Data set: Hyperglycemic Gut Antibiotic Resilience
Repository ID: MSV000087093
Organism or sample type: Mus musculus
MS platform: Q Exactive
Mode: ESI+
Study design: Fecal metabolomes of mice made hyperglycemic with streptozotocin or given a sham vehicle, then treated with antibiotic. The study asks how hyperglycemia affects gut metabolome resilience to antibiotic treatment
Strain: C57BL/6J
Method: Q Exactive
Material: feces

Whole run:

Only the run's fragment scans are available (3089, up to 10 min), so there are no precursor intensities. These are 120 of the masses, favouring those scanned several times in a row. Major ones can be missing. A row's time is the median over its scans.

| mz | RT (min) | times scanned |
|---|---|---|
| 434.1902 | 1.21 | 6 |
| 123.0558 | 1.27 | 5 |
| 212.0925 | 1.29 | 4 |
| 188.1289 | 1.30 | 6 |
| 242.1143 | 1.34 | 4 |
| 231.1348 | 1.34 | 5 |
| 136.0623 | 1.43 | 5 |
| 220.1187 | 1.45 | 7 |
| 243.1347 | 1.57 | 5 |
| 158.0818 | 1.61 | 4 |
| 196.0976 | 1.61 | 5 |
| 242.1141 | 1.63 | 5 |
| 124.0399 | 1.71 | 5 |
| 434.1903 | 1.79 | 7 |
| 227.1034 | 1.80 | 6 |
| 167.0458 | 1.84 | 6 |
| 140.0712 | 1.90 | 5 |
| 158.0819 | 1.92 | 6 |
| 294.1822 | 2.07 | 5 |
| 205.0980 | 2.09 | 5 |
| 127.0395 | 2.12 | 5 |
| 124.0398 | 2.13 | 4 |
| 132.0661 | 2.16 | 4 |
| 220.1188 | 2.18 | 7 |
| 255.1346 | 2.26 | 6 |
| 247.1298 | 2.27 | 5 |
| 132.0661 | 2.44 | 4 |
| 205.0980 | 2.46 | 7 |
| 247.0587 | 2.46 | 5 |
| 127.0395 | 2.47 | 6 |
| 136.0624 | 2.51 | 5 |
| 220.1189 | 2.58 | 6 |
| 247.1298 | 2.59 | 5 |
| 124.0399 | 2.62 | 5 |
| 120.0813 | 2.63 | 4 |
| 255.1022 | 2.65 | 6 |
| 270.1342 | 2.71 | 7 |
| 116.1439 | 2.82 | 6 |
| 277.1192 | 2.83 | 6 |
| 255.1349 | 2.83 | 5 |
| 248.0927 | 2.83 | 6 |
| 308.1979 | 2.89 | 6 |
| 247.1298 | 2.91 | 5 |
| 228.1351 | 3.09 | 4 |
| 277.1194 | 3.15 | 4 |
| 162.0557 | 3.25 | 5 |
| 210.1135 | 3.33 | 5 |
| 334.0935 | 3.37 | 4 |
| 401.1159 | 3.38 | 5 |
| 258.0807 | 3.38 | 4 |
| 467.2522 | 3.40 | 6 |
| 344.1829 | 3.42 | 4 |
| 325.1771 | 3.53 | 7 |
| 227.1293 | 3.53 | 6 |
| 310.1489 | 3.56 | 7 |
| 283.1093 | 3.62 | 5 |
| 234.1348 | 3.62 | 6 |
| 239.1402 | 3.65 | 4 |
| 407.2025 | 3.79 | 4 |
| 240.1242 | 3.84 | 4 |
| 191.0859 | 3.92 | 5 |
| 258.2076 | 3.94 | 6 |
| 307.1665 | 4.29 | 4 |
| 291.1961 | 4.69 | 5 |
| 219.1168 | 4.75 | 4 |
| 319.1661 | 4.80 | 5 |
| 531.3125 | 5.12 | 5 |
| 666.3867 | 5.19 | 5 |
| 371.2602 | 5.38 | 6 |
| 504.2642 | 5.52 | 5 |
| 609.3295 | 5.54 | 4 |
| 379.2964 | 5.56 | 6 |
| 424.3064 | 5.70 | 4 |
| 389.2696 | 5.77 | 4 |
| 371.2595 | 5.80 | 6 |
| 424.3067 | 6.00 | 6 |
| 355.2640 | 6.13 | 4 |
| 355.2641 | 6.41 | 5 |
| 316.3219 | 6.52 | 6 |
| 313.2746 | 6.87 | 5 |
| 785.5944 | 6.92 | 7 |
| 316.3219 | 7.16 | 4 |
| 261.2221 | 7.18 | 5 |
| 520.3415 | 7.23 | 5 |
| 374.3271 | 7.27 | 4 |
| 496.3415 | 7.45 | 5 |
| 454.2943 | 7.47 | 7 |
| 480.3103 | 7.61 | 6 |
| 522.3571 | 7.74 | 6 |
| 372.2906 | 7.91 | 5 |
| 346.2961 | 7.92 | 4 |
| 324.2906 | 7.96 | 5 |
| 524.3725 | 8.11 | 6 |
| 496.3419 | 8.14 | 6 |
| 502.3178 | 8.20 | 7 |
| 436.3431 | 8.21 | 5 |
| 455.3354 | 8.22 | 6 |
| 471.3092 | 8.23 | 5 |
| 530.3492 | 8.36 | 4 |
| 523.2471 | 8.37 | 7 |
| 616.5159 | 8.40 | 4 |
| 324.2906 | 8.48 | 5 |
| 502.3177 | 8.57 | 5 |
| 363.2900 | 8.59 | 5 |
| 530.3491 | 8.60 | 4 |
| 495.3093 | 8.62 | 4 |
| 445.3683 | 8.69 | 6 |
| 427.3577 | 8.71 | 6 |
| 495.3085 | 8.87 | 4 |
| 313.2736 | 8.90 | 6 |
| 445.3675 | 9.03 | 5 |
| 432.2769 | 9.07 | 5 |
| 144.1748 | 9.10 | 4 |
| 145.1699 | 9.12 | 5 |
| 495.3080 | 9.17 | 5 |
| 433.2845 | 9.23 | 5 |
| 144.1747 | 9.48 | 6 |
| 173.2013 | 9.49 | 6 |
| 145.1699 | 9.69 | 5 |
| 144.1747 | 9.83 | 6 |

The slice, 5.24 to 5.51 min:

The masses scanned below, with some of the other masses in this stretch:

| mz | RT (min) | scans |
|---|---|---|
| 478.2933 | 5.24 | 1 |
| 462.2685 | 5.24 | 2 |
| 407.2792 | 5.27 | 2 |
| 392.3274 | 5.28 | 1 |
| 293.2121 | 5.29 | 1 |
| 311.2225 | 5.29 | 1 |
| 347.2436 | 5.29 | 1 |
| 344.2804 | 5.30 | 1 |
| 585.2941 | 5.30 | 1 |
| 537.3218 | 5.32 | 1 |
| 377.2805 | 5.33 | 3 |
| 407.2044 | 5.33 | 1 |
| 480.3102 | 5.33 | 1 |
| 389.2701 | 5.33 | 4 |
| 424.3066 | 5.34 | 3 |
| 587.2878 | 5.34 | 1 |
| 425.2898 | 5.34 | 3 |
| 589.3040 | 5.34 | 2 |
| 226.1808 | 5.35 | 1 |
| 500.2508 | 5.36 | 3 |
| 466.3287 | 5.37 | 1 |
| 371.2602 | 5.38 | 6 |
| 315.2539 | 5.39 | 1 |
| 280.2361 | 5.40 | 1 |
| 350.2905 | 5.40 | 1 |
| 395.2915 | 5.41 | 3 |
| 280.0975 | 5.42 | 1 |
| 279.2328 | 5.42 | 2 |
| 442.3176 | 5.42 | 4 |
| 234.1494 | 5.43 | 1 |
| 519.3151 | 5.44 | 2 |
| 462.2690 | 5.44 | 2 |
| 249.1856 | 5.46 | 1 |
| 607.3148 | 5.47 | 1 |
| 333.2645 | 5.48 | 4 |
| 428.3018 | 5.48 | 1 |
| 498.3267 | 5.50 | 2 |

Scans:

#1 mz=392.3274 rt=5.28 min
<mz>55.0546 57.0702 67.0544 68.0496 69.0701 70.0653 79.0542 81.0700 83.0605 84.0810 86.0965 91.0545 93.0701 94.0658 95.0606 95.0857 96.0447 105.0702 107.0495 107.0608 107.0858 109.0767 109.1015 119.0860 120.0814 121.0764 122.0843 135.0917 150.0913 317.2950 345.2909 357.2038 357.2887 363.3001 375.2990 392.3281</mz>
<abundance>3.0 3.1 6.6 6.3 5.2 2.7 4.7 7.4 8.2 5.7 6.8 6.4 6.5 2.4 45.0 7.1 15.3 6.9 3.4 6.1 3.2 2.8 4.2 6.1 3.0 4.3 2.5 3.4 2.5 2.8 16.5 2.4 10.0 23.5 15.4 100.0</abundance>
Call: Neutral losses: NH3 to 375.2990, H2O + NH3 to 357.2887. Tentative composition C23H42N3O2+. Estimated probability 0.54.

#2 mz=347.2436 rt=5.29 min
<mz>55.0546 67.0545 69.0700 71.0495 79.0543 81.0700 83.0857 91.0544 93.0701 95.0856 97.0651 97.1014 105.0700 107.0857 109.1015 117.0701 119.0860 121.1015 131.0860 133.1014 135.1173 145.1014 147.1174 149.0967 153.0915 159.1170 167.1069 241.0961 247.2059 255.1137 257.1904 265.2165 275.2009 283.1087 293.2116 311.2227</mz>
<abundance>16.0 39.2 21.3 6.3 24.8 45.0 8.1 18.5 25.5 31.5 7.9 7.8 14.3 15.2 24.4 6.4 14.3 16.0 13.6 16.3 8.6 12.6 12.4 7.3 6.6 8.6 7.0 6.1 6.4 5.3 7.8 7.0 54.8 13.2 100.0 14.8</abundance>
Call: Neutral losses: 2 H2O to 311.2227, 3 H2O to 293.2116. C18H35O6+; most likely C18H34O6 as [M+H]+. No structure assigned. Estimated probability 0.97. Class: Fatty Acyls.

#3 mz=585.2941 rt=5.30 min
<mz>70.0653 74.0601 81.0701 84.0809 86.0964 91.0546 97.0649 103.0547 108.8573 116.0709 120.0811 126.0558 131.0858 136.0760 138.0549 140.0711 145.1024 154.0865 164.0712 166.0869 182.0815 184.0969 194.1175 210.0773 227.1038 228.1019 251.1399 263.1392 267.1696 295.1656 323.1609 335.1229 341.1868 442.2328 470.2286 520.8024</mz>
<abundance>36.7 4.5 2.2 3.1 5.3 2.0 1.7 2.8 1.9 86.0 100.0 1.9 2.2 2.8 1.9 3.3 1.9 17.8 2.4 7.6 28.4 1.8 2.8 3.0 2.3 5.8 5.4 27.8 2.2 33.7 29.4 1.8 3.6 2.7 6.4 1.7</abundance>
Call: C30H41N4O8+; most likely C30H40N4O8 as [M+H]+. No structure assigned. Estimated probability 0.89. Class: Carboxylic acids and derivatives.

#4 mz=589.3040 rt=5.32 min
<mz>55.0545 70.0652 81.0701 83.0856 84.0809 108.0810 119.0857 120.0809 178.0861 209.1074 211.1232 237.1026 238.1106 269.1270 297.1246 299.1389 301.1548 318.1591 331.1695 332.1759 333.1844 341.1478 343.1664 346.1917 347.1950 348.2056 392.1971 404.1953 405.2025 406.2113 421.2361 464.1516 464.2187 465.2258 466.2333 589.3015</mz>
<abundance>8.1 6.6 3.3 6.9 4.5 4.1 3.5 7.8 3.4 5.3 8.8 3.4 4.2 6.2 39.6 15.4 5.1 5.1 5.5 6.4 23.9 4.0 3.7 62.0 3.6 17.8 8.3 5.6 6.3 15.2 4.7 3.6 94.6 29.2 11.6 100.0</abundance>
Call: C33H41N4O6+; most likely C33H40N4O6 as [M+H]+. No structure assigned. Estimated probability 0.82. Class: Tetrapyrroles and derivatives.
Possible structures for C33H40N4O6 [M+H]+ (probability):
- CC=C1C(=CC2=NC(=Cc3[nH]c(CC4NC(=O)C(CC)=C4C)c(C)c3CCC(=O)O)C(CCC(=O)O)=C2C)NC(=O)C1C (in silico) (0.10)
- something else (0.90)

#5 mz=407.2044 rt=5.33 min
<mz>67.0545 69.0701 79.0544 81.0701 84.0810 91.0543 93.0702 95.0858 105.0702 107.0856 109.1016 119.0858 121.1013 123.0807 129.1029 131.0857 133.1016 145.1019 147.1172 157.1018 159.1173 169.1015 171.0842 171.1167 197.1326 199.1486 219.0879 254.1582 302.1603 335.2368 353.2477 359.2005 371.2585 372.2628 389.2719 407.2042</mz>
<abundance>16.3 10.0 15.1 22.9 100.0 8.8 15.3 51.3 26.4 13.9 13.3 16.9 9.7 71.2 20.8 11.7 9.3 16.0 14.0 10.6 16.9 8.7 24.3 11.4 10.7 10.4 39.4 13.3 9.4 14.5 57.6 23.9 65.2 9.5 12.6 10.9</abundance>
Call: Neutral losses: CH4S to 359.2005. C18H35N2O4S2+; most likely C18H34N2O4S2 as [M+H]+. No structure assigned. Estimated probability 0.77. Class: Carboxylic acids and derivatives.

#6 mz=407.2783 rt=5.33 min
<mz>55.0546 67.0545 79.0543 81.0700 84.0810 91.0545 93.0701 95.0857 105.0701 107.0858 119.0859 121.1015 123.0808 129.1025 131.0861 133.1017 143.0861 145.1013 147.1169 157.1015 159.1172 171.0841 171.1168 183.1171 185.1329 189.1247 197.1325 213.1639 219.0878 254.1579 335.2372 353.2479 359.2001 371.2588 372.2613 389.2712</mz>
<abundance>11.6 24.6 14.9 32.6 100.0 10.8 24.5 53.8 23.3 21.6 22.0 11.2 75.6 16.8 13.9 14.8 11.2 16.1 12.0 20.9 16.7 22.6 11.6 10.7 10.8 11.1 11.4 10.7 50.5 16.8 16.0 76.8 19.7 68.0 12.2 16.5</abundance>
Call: Low-mass fragments fit 123.0808 C8H11O+, 95.0857 C7H11+, 84.0810 C5H10N+, 81.0700 C6H9+, 67.0545 C5H7+. Possible markers: 84.0810 (lysine or pipecolate immonium). Formula: undetermined. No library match.

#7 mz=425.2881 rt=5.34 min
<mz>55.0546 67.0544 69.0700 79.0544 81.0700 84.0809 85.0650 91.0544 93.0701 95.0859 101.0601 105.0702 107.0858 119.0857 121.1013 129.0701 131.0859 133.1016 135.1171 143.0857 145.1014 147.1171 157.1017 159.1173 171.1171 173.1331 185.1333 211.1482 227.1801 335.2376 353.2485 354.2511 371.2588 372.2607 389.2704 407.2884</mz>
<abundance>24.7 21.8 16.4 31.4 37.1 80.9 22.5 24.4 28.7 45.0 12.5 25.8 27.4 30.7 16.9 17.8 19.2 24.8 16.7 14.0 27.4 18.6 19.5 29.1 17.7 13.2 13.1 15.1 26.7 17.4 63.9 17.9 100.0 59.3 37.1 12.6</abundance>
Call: Low-mass fragments fit 119.0857 C9H11+, 95.0859 C7H11+, 84.0809 C5H10N+, 81.0700 C6H9+, 79.0544 C6H7+. Possible markers: 84.0809 (lysine or pipecolate immonium). Formula: undetermined. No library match.

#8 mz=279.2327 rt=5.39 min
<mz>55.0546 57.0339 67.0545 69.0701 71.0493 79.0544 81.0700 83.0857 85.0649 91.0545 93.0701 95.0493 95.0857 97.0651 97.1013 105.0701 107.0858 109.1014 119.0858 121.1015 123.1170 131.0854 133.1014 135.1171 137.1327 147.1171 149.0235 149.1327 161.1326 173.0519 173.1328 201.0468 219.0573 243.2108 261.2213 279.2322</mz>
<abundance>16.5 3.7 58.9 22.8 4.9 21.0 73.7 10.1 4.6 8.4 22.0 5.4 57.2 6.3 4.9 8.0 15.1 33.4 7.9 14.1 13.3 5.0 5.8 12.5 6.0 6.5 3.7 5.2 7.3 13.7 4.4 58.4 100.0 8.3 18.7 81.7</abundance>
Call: Neutral losses: H2O to 261.2213. Ion formula C18H31O2+; adduct and structure open. Estimated probability 1.00.

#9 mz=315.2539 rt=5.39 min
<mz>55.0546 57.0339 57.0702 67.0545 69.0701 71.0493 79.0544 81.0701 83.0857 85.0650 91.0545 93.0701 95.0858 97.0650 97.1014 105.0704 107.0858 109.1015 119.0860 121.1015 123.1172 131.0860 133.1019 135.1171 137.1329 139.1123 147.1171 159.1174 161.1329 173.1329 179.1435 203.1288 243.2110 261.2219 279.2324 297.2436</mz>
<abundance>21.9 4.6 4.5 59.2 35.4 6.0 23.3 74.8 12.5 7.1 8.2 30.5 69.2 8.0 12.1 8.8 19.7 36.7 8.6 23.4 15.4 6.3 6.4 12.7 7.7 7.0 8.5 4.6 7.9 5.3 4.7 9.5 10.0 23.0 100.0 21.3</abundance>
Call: Neutral losses: H2O to 297.2436, 2 H2O to 279.2324, 3 H2O to 261.2219. Tentatively the lipid FA 18:1;O2 (C18H34O4, [M+H]+). Estimated probability 0.55.

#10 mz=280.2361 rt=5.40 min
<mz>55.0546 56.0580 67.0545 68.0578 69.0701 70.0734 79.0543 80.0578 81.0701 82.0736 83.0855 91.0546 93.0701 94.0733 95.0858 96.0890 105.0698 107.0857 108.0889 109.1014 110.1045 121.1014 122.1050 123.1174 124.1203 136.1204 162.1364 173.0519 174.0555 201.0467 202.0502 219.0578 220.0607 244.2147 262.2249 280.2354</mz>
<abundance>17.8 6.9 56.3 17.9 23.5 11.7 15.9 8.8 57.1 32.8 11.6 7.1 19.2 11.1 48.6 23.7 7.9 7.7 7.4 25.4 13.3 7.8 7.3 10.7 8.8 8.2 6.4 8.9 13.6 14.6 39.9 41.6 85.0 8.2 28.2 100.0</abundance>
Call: Neutral losses: H2O to 262.2249. Tentative composition C18H31O2+. What was isolated is the M+1 isotope of that ion.

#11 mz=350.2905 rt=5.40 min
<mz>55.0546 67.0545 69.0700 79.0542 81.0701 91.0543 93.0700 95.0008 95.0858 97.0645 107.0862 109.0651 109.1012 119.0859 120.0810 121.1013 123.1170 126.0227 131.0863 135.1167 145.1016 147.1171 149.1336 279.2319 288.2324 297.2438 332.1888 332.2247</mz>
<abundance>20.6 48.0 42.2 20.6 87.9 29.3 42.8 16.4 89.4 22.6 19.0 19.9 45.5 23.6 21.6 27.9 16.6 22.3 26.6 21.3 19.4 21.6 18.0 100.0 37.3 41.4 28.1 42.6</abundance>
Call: Ion formula C18H40NO5+; adduct and structure open. Estimated probability 0.92. Class: Fatty Acyls. This scan alone may not settle the call.

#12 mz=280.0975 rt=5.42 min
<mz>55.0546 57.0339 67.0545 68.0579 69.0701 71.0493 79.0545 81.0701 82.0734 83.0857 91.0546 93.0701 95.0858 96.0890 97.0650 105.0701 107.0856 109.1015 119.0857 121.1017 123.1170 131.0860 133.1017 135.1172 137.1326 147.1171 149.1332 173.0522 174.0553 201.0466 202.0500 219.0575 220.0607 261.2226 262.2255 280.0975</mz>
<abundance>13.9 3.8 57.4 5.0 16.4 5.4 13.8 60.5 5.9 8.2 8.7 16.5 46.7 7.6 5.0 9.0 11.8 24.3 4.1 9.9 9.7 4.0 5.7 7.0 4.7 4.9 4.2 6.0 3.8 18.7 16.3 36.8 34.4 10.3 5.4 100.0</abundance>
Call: Neutral losses: C6H6 to 202.0500. Low-mass fragments fit 95.0858 C7H11+, 93.0701 C7H9+, 81.0701 C6H9+, 69.0701 C5H9+, 67.0545 C5H7+. Formula: undetermined. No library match.

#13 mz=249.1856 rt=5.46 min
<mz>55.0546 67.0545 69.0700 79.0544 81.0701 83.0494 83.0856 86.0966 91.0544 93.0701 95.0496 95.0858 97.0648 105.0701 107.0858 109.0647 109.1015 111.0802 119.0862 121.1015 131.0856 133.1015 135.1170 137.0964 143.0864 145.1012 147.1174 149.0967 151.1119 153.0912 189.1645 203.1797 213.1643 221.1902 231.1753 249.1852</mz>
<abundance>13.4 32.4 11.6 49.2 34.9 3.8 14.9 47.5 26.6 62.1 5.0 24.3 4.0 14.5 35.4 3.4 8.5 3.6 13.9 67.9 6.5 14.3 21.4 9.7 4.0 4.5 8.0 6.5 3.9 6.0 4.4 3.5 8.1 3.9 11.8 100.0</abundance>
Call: Neutral losses: H2O to 231.1753, 2 H2O to 213.1643. Low-mass fragments fit 107.0858 C8H11+, 93.0701 C7H9+, 86.0966 C5H12N+, 81.0701 C6H9+, 79.0544 C6H7+. Possible markers: 86.0966 (leucine or isoleucine immonium). Formula: undetermined. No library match.

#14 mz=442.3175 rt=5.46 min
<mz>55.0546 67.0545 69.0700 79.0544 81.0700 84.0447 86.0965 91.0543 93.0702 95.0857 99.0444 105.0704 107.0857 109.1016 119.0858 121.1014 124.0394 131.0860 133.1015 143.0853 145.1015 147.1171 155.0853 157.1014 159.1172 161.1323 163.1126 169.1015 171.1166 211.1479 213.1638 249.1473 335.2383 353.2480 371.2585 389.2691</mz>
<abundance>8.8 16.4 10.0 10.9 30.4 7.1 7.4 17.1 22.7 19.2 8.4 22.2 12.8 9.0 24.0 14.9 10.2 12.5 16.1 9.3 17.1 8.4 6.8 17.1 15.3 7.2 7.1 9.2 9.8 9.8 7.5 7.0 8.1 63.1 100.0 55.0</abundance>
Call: [M+NH4]+ of C24H40O6; a weak lead is alpha-Phocaecholic acid, CC(CC(O)C(=O)O)C1CCC2C3C(O)CC4CC(O)CCC4(C)C3CC(O)C12C or something close to it. Estimated probability 0.51. Class: Steroids and steroid derivatives.
Possible structures for C24H40O6 [M+NH4]+ (probability):
- alpha-Phocaecholic acid, CC(CC(O)C(=O)O)C1CCC2C3C(O)CC4CC(O)CCC4(C)C3CC(O)C12C (0.30)
- CC(CC(O)C(=O)O)C1CC(O)C2C3C(O)CC4CC(O)CCC4(C)C3CCC12C (0.11)
- 1b,3a,7b-Trihydroxy-5b-cholanoic acid, CC12CCC3C(C(O)CC4CC(O)CC(O)C43C)C1CCC2C(O)CCCC(=O)O (0.08)
- CC(CCC(=O)O)C1CCC2C3C(O)CC4CC(O)CCC4(CO)C3CC(O)C12C (0.04)
- CC(CCC(=O)O)C1(O)CCC2C3C(O)CC4CC(O)CCC4(C)C3CC(O)C21C (0.03)
- something else (0.44)

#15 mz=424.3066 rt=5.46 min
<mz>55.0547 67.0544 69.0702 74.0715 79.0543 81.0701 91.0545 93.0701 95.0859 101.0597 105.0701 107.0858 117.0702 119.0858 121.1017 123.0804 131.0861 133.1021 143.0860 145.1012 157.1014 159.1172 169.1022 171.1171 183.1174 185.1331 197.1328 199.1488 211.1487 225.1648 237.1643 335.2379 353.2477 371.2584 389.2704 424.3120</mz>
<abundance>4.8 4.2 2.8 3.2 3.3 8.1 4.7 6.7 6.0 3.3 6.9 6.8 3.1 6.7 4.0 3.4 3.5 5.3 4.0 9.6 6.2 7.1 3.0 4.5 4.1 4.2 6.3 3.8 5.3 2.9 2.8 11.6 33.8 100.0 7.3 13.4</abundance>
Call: [M+NH4]+, C24H38O5, C(CC(=O)O)C(C)C1CCC2C3C(O)CC4CC(=O)CCC4(C)C3CC(O)C12C, 3-Dehydrocholic acid [level 2]

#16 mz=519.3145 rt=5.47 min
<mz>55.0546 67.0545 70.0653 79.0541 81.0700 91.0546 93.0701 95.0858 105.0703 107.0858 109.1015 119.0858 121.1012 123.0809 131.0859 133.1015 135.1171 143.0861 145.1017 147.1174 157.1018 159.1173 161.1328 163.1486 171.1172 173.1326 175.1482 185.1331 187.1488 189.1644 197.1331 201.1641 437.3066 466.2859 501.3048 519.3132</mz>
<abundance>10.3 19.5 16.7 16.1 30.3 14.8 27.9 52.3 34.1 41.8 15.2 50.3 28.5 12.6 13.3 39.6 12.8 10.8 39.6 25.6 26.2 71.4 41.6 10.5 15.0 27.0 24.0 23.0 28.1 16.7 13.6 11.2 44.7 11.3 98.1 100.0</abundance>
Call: Neutral losses: H2O to 501.3048. Tentative composition C25H47N2O7S+. This ion alone may not settle the call. Estimated probability 0.52.

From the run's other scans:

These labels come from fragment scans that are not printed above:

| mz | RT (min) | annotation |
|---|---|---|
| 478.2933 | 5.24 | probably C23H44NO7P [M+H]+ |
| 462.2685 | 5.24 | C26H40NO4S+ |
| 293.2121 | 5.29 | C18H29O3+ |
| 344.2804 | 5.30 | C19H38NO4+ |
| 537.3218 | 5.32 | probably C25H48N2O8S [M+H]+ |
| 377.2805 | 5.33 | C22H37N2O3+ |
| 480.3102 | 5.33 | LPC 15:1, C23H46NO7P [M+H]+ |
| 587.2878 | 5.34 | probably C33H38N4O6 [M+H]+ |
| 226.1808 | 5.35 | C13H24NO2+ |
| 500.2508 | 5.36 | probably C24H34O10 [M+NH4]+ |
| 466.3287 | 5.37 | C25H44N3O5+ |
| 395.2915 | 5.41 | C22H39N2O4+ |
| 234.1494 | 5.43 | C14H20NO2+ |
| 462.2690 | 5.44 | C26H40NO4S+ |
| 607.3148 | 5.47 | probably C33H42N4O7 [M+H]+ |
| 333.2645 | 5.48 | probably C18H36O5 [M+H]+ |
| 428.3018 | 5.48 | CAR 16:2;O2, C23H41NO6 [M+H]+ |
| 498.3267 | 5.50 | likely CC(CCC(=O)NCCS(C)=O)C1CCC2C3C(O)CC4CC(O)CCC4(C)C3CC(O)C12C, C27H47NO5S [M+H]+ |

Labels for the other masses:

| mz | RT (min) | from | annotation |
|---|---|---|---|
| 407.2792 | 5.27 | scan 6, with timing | probably [M+H]+ of the molecule that gives 424.3066 (putatively 3-Dehydrocholic acid) |
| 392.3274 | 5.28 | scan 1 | tentatively C23H42N3O2+ |
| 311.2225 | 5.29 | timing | probably [M+H-2H2O]+ of the molecule that gives 347.2436 (C18H34O6) |
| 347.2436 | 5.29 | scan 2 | probably C18H34O6 [M+H]+ |
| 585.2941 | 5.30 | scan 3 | probably C30H40N4O8 [M+H]+ |
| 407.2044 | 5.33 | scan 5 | probably C18H34N2O4S2 [M+H]+ |
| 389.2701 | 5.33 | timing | probably [M+H-H2O]+ of the molecule that gives 424.3066 (putatively 3-Dehydrocholic acid) |
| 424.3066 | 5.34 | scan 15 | putatively 3-Dehydrocholic acid, C24H38O5 [M+NH4]+ |
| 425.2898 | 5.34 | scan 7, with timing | probably [M+H]+ of the molecule that gives 442.3176 (tentatively alpha-Phocaecholic acid or an isomer) |
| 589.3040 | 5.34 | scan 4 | probably C33H40N4O6 [M+H]+ |
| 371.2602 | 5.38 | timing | probably [M+H-2H2O]+ of the molecule that gives 424.3066 (putatively 3-Dehydrocholic acid) |
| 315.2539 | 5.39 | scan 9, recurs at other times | tentatively FA 18:1;O2, C18H34O4 [M+H]+ (perhaps background, or a peak's tail) |
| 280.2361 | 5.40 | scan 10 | perhaps an isotope peak of C18H31O2+ |
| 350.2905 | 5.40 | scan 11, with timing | probably [M+NH4]+ of the molecule that gives 333.2645 (C18H36O5) |
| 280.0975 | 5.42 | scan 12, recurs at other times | no label (perhaps background, or a peak's tail) |
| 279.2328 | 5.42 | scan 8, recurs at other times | C18H31O2+ (perhaps background, or a peak's tail) |
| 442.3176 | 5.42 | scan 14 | tentatively alpha-Phocaecholic acid or an isomer, C24H40O6 [M+NH4]+ |
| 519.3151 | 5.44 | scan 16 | tentatively C25H47N2O7S+ |
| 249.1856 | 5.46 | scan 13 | no label |

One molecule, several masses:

- At 5.29 min, 2 masses probably come from one molecule, C18H34O6: 347.2436 [M+H]+ and 311.2225 [M+H-2H2O]+.
- At 5.34 min, 4 masses probably come from one molecule, putatively 3-Dehydrocholic acid (C24H38O5): 424.3066 [M+NH4]+, 407.2792 [M+H]+, 389.2701 [M+H-H2O]+ and 371.2602 [M+H-2H2O]+.
- At 5.42 min, 2 masses probably come from one molecule, tentatively alpha-Phocaecholic acid or an isomer (C24H40O6): 442.3176 [M+NH4]+ and 425.2898 [M+H]+.
- At 5.48 min, 2 masses probably come from one molecule, C18H36O5: 333.2645 [M+H]+ and 350.2905 [M+NH4]+.